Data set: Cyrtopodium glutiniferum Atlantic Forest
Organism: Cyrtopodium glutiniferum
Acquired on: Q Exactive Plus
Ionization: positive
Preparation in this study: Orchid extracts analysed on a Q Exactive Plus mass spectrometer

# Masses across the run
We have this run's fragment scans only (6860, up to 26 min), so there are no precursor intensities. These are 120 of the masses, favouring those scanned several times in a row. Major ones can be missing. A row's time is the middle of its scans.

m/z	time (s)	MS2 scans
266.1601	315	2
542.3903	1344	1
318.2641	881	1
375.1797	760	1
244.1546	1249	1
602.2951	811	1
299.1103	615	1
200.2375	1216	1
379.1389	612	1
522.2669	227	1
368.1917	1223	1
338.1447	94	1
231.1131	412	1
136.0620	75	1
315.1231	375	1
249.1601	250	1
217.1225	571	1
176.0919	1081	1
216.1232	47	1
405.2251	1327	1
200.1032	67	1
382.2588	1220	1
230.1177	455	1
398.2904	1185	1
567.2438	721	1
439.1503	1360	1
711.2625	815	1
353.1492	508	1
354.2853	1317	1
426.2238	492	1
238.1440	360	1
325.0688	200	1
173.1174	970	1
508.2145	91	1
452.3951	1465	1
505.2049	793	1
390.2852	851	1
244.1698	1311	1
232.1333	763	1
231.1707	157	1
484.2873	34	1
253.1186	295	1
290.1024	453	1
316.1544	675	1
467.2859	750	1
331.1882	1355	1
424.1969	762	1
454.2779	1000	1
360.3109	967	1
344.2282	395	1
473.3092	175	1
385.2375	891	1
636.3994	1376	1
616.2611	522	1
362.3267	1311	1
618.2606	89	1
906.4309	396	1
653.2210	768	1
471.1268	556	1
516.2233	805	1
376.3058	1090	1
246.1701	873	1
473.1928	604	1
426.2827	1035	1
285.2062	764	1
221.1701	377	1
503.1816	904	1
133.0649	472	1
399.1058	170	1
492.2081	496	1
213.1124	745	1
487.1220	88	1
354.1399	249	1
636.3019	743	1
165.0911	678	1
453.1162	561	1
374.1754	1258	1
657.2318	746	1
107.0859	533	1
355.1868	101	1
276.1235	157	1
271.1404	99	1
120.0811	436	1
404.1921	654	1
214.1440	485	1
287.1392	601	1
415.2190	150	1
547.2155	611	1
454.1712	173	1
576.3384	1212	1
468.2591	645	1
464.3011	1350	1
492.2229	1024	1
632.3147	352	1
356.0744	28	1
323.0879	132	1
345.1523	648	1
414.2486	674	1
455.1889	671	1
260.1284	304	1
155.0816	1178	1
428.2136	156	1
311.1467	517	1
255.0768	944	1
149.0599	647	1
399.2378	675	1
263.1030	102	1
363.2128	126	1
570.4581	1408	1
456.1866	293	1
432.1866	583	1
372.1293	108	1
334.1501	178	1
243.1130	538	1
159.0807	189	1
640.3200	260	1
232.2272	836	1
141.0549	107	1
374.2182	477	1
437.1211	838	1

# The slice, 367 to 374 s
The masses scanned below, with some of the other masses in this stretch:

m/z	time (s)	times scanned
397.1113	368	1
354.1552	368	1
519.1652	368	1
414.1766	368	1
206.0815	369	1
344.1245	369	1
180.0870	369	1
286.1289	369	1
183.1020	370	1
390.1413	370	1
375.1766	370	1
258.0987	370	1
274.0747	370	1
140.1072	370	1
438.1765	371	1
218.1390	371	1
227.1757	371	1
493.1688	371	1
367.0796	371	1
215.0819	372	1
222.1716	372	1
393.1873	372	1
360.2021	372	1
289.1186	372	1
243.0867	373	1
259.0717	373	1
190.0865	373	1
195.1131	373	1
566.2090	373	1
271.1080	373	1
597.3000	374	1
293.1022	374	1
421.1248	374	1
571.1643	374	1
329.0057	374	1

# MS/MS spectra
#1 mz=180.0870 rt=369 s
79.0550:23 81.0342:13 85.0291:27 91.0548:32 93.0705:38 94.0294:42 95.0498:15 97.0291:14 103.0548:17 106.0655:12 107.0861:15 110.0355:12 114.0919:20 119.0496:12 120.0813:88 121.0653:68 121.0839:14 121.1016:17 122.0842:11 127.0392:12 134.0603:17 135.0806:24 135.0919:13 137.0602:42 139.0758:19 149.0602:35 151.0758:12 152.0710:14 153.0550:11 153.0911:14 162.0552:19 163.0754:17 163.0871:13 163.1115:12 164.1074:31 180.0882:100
Tentative composition C6H14NO5+. Another ion of the same compound would help confirm this. Much of the strong signal is not assigned to this ion.

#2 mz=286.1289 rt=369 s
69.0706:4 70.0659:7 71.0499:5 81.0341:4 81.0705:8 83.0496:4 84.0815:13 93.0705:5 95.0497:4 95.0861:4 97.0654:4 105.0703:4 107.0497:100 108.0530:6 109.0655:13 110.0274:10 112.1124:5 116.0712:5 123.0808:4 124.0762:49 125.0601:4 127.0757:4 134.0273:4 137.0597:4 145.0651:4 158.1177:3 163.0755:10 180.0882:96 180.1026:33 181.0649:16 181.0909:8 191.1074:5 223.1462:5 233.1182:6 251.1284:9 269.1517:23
Ion C13H20NO6+, likely [M+H]+ of C13H19NO6; structure open.
Annotated peaks:
- 191.1074 = C12H15O2+
- 180.1026 = C10H14NO2+
- 180.0882 = C6H14NO5+
- 163.0755 = C10H11O2+
- 145.0651 = C10H9O+
- 127.0757 = C7H11O2+
- 124.0762 = C7H10NO+
- 116.0712 = C5H10NO2+
- 112.1124 = C7H14N+
- 109.0655 = C7H9O+
- 107.0497 = C7H7O+
- 97.0654 = C6H9O+
- 95.0861 = C7H11+
- 95.0497 = C6H7O+
- 93.0705 = C7H9+
- 84.0815 = C5H10N+
- 81.0705 = C6H9+
- 71.0499 = C4H7O+
- 70.0659 = C4H8N+
- 69.0706 = C5H9+

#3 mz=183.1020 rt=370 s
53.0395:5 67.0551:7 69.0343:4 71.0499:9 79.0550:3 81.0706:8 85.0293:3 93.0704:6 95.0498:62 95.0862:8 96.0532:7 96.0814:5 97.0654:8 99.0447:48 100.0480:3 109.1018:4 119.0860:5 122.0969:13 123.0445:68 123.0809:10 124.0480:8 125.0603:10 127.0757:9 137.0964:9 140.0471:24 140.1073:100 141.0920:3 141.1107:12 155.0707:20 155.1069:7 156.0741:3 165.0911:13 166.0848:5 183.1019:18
Ion C10H15O3+, likely [M+H]+ of C10H14O3; structure open.
Annotated peaks:
- 183.1019 = C10H15O3+ precursor
- 165.0911 = C10H13O2+
- 155.1069 = C9H15O2+
- 155.0707 = C8H11O3+
- 140.0471 = C7H8O3+•
- 137.0964 = C9H13O+
- 127.0757 = C7H11O2+
- 125.0603 = C7H9O2+
- 123.0809 = C8H11O+
- 123.0445 = C7H7O2+
- 119.0860 = C9H11+
- 109.1018 = C8H13+
- 99.0447 = C5H7O2+
- 97.0654 = C6H9O+
- 95.0862 = C7H11+
- 95.0498 = C6H7O+
- 93.0704 = C7H9+
- 81.0706 = C6H9+
- 71.0499 = C4H7O+
- 69.0343 = C4H5O+
- 67.0551 = C5H7+
- 53.0395 = C4H5+

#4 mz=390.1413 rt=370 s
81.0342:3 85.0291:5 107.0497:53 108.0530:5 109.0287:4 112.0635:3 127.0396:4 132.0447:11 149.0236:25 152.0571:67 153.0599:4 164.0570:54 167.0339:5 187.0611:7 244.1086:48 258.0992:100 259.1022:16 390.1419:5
[M+H]+ of C17H19N5O6; a weak lead is O=c1[nH]c(NCc2ccc(O)cc2)nc2c1ncn2C1OC(CO)C(O)C1O or something close to it. Class: Purine nucleosides.
Structure candidates for C17H19N5O6 [M+H]+, most likely first:
- O=c1[nH]c(NCc2ccc(O)cc2)nc2c1ncn2C1OC(CO)C(O)C1O (36%)
- other (64%)
Annotated peaks:
- 390.1419 = C17H20N5O6+ precursor
- 258.0992 = C12H12N5O2+
- 244.1086 = C13H14N3O2+
- 187.0611 = C8H11O5+
- 167.0339 = C8H7O4+
- 152.0571 = C5H6N5O+
- 149.0236 = C8H5O3+
- 132.0447 = C8H6NO+
- 127.0396 = C6H7O3+
- 107.0497 = C7H7O+
- 85.0291 = C4H5O2+

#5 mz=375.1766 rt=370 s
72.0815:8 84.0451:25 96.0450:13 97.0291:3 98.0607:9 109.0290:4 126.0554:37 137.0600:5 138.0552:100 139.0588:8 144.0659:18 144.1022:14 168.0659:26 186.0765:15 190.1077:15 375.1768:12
Tentative composition C16H27N2O8+.
Annotated peaks:
- 375.1768 = C16H27N2O8+ precursor
- 190.1077 = C8H16NO4+
- 186.0765 = C8H12NO4+
- 168.0659 = C8H10NO3+
- 144.1022 = C7H14NO2+
- 144.0659 = C6H10NO3+
- 138.0552 = C7H8NO2+
- 137.0600 = C8H9O2+
- 126.0554 = C6H8NO2+
- 98.0607 = C5H8NO+
- 96.0450 = C5H6NO+
- 84.0451 = C4H6NO+
- 72.0815 = C4H10N+

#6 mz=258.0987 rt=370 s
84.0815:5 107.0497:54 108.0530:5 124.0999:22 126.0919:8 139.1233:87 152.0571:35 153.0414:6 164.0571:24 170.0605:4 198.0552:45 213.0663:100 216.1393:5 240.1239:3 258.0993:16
Composition C12H12N5O2+; not identified further. A better scan would help confirm this.

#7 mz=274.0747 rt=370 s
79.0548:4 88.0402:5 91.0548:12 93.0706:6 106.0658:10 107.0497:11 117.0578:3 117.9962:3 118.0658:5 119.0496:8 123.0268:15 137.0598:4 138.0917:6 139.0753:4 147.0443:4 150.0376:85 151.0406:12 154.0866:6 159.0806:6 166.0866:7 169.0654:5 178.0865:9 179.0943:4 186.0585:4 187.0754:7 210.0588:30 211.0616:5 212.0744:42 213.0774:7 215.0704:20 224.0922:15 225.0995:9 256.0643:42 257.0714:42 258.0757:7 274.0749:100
Neutral losses: H2O to 256.0643, CH2O2 + H2O to 210.0588. By mass alone: 159.0806 C11H11O+, 154.0866 C8H12NO2+, 138.0917 C8H12NO+, 118.0658 C8H8N+, 107.0497 C7H7O+, 106.0658 C7H8N+, 93.0706 C7H9+, 91.0548 C7H7+. No formula scored well. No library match.

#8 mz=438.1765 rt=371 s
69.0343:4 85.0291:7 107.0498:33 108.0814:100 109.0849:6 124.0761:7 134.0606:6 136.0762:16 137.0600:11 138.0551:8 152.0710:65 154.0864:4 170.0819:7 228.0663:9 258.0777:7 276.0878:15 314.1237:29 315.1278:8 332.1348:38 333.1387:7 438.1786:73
Tentative composition C21H28NO9+.
Annotated peaks:
- 438.1786 = C21H28NO9+ precursor
- 332.1348 = C14H22NO8+
- 276.0878 = C14H14NO5+
- 258.0777 = C14H12NO4+
- 228.0663 = C13H10NO3+
- 170.0819 = C8H12NO3+
- 152.0710 = C8H10NO2+
- 138.0551 = C7H8NO2+
- 137.0600 = C8H9O2+
- 136.0762 = C8H10NO+
- 134.0606 = C8H8NO+
- 124.0761 = C7H10NO+
- 108.0814 = C7H10N+
- 107.0498 = C7H7O+
- 85.0291 = C4H5O2+

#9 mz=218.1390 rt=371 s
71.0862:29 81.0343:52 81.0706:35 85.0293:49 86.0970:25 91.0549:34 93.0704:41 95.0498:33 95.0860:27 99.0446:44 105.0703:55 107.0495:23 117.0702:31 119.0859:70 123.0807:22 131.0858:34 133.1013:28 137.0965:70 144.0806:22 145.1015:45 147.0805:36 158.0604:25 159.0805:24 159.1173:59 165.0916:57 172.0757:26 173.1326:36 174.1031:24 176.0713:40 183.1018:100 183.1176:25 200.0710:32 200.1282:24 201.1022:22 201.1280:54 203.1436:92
Composition C10H20NO4+; not identified further.
Annotated peaks:
- 200.1282 = C10H18NO3+
- 183.1018 = C10H15O3+
- 165.0916 = C10H13O2+
- 147.0805 = C10H11O+
- 137.0965 = C9H13O+
- 123.0807 = C8H11O+
- 119.0859 = C9H11+
- 117.0702 = C9H9+
- 107.0495 = C7H7O+
- 105.0703 = C8H9+
- 99.0446 = C5H7O2+
- 95.0860 = C7H11+
- 95.0498 = C6H7O+
- 93.0704 = C7H9+
- 91.0549 = C7H7+
- 85.0293 = C4H5O2+
- 81.0706 = C6H9+
- 81.0343 = C5H5O+
- 71.0862 = C5H11+

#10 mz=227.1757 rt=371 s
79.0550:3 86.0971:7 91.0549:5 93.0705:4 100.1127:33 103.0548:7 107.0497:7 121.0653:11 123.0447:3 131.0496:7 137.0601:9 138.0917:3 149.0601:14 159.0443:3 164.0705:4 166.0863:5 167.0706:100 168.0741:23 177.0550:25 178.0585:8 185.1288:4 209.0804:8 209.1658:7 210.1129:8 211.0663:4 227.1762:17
Composition C12H23N2O2+; not identified further. A better scan would help confirm this. Much of the strong signal is not assigned to this ion.

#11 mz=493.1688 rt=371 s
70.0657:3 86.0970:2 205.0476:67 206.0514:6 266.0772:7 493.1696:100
Ion C22H30NaO11+, likely [M+Na]+ of C22H30O11; structure open.
Structure candidates for C22H30O11 [M+Na]+, most likely first:
- COc1cc(C(O)C(CO)Oc2c(OC)cc(C(O)C(O)CO)cc2OC)cc(OC)c1O (in silico) (18%)
- other (82%)
Annotated peaks:
- 493.1696 = C22H30NaO11+ precursor
- 266.0772 = C11H15NaO6+•
- 205.0476 = C9H10NaO4+

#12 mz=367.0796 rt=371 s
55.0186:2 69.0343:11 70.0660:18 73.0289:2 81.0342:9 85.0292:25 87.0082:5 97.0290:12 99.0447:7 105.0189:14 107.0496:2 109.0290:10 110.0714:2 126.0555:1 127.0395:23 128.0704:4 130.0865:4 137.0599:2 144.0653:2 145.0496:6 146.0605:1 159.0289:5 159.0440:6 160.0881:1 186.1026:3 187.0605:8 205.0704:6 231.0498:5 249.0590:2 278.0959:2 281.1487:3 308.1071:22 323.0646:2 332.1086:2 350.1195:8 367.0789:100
By mass alone: 130.0865 C6H12NO2+, 127.0395 C6H7O3+, 126.0555 C6H8NO2+, 110.0714 C5H8N3+, 109.0290 C6H5O2+, 107.0496 C7H7O+, 105.0189 C3H5O4+, 99.0447 C5H7O2+, 97.0290 C5H5O2+, 87.0082 C3H3O3+, 85.0292 C4H5O2+, 81.0342 C5H5O+, 73.0289 C3H5O2+, 69.0343 C4H5O+, 55.0186 C3H3O+. No formula scored well. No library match.

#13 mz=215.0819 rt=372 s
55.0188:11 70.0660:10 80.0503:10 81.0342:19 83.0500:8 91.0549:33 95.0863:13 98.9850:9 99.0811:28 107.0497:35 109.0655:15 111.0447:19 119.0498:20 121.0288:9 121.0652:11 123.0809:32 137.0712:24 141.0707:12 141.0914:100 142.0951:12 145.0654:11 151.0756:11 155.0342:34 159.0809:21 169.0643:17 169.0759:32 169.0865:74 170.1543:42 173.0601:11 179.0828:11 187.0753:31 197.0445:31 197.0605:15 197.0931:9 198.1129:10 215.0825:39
Tentative composition C12H11N2O2+. A better scan would help confirm this.

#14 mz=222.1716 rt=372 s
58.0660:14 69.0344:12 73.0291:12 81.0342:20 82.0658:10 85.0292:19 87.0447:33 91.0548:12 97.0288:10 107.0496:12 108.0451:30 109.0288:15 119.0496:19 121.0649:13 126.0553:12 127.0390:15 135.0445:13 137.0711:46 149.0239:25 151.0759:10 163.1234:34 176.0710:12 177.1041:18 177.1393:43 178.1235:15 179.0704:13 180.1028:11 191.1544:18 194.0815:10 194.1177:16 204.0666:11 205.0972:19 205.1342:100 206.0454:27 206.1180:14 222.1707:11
Tentative composition C11H20N5+. This spectrum alone may not be enough to confirm it. Much of the strong signal is not assigned to this ion.

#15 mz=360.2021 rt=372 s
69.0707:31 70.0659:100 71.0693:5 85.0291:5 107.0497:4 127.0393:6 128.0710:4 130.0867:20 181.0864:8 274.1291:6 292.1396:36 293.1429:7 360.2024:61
Ion C17H30NO7+, likely [M+H]+ of C17H29NO7; structure open.
Annotated peaks:
- 360.2024 = C17H30NO7+ precursor
- 292.1396 = C12H22NO7+
- 274.1291 = C12H20NO6+
- 181.0864 = C10H13O3+
- 130.0867 = C6H12NO2+
- 128.0710 = C6H10NO2+
- 127.0393 = C6H7O3+
- 107.0497 = C7H7O+
- 85.0291 = C4H5O2+
- 70.0659 = C4H8N+
- 69.0707 = C5H9+

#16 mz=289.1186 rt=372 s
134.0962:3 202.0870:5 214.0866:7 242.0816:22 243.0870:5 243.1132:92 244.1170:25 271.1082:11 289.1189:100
Ion C15H17N2O4+, likely [M+H]+ of C15H16N2O4; structure open.
Structure candidates for C15H16N2O4 [M+H]+, most likely first:
- C=C1C2=C(C(=O)C(C)=C(OC)C2=O)N2CC3C(N3C)C12O (6%)
- O=C1CNC2(O)C3Cc4ccc(O)c5c4C2(CCN3)C1O5 (4%)
- other (90%)
Annotated peaks:
- 289.1189 = C15H17N2O4+ precursor
- 271.1082 = C15H15N2O3+
- 243.1132 = C14H15N2O2+
- 242.0816 = C14H12NO3+
- 214.0866 = C13H12NO2+
- 202.0870 = C12H12NO2+

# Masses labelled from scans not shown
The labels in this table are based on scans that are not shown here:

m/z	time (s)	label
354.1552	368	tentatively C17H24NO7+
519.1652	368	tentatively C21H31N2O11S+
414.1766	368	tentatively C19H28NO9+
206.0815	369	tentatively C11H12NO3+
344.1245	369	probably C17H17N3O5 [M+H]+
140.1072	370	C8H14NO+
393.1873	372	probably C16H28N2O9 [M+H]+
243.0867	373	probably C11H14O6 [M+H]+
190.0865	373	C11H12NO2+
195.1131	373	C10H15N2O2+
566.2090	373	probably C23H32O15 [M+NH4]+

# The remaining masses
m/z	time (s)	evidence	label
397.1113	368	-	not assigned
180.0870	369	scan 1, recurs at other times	tentatively C6H14NO5+ (the spectrum may be mixed) (perhaps background, or a peak's tail)
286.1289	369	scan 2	probably C13H19NO6 [M+H]+
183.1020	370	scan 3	probably C10H14O3 [M+H]+
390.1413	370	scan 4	tentatively O=c1[nH]c(NCc2ccc(O)cc2)nc2c1ncn2C1OC(CO)C(O)C1O or an isomer, C17H19N5O6 [M+H]+
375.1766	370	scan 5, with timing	probably [M+H-H2O]+ of the molecule that gives 393.1873 (C16H28N2O9)
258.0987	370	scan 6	probably C12H12N5O2+
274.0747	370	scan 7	not assigned
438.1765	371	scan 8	tentatively C21H28NO9+
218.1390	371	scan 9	C10H20NO4+
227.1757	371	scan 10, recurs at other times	probably C12H23N2O2+ (the spectrum may be mixed) (perhaps background, or a peak's tail)
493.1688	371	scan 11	probably C22H30O11 [M+Na]+
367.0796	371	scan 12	not assigned
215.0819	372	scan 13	tentatively C12H11N2O2+
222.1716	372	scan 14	tentatively C11H20N5+ (the spectrum may be mixed)
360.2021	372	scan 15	probably C17H29NO7 [M+H]+
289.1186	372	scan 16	probably C15H16N2O4 [M+H]+
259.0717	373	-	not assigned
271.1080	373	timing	probably [M+H-H2O]+ of the molecule that gives 289.1186 (C15H16N2O4)
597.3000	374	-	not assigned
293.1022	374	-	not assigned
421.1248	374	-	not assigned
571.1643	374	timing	probably [M+Na]+ of the molecule that gives 566.2090 (C23H32O15)
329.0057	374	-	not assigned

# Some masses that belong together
- At 372 s, 2 masses probably come from one molecule, C16H28N2O9: 393.1873 [M+H]+ and 375.1766 [M+H-H2O]+.
- At 372 s, 2 masses probably come from one molecule, C15H16N2O4: 289.1186 [M+H]+ and 271.1080 [M+H-H2O]+.
- At 373 s, 2 masses probably come from one molecule, C23H32O15: 566.2090 [M+NH4]+ and 571.1643 [M+Na]+.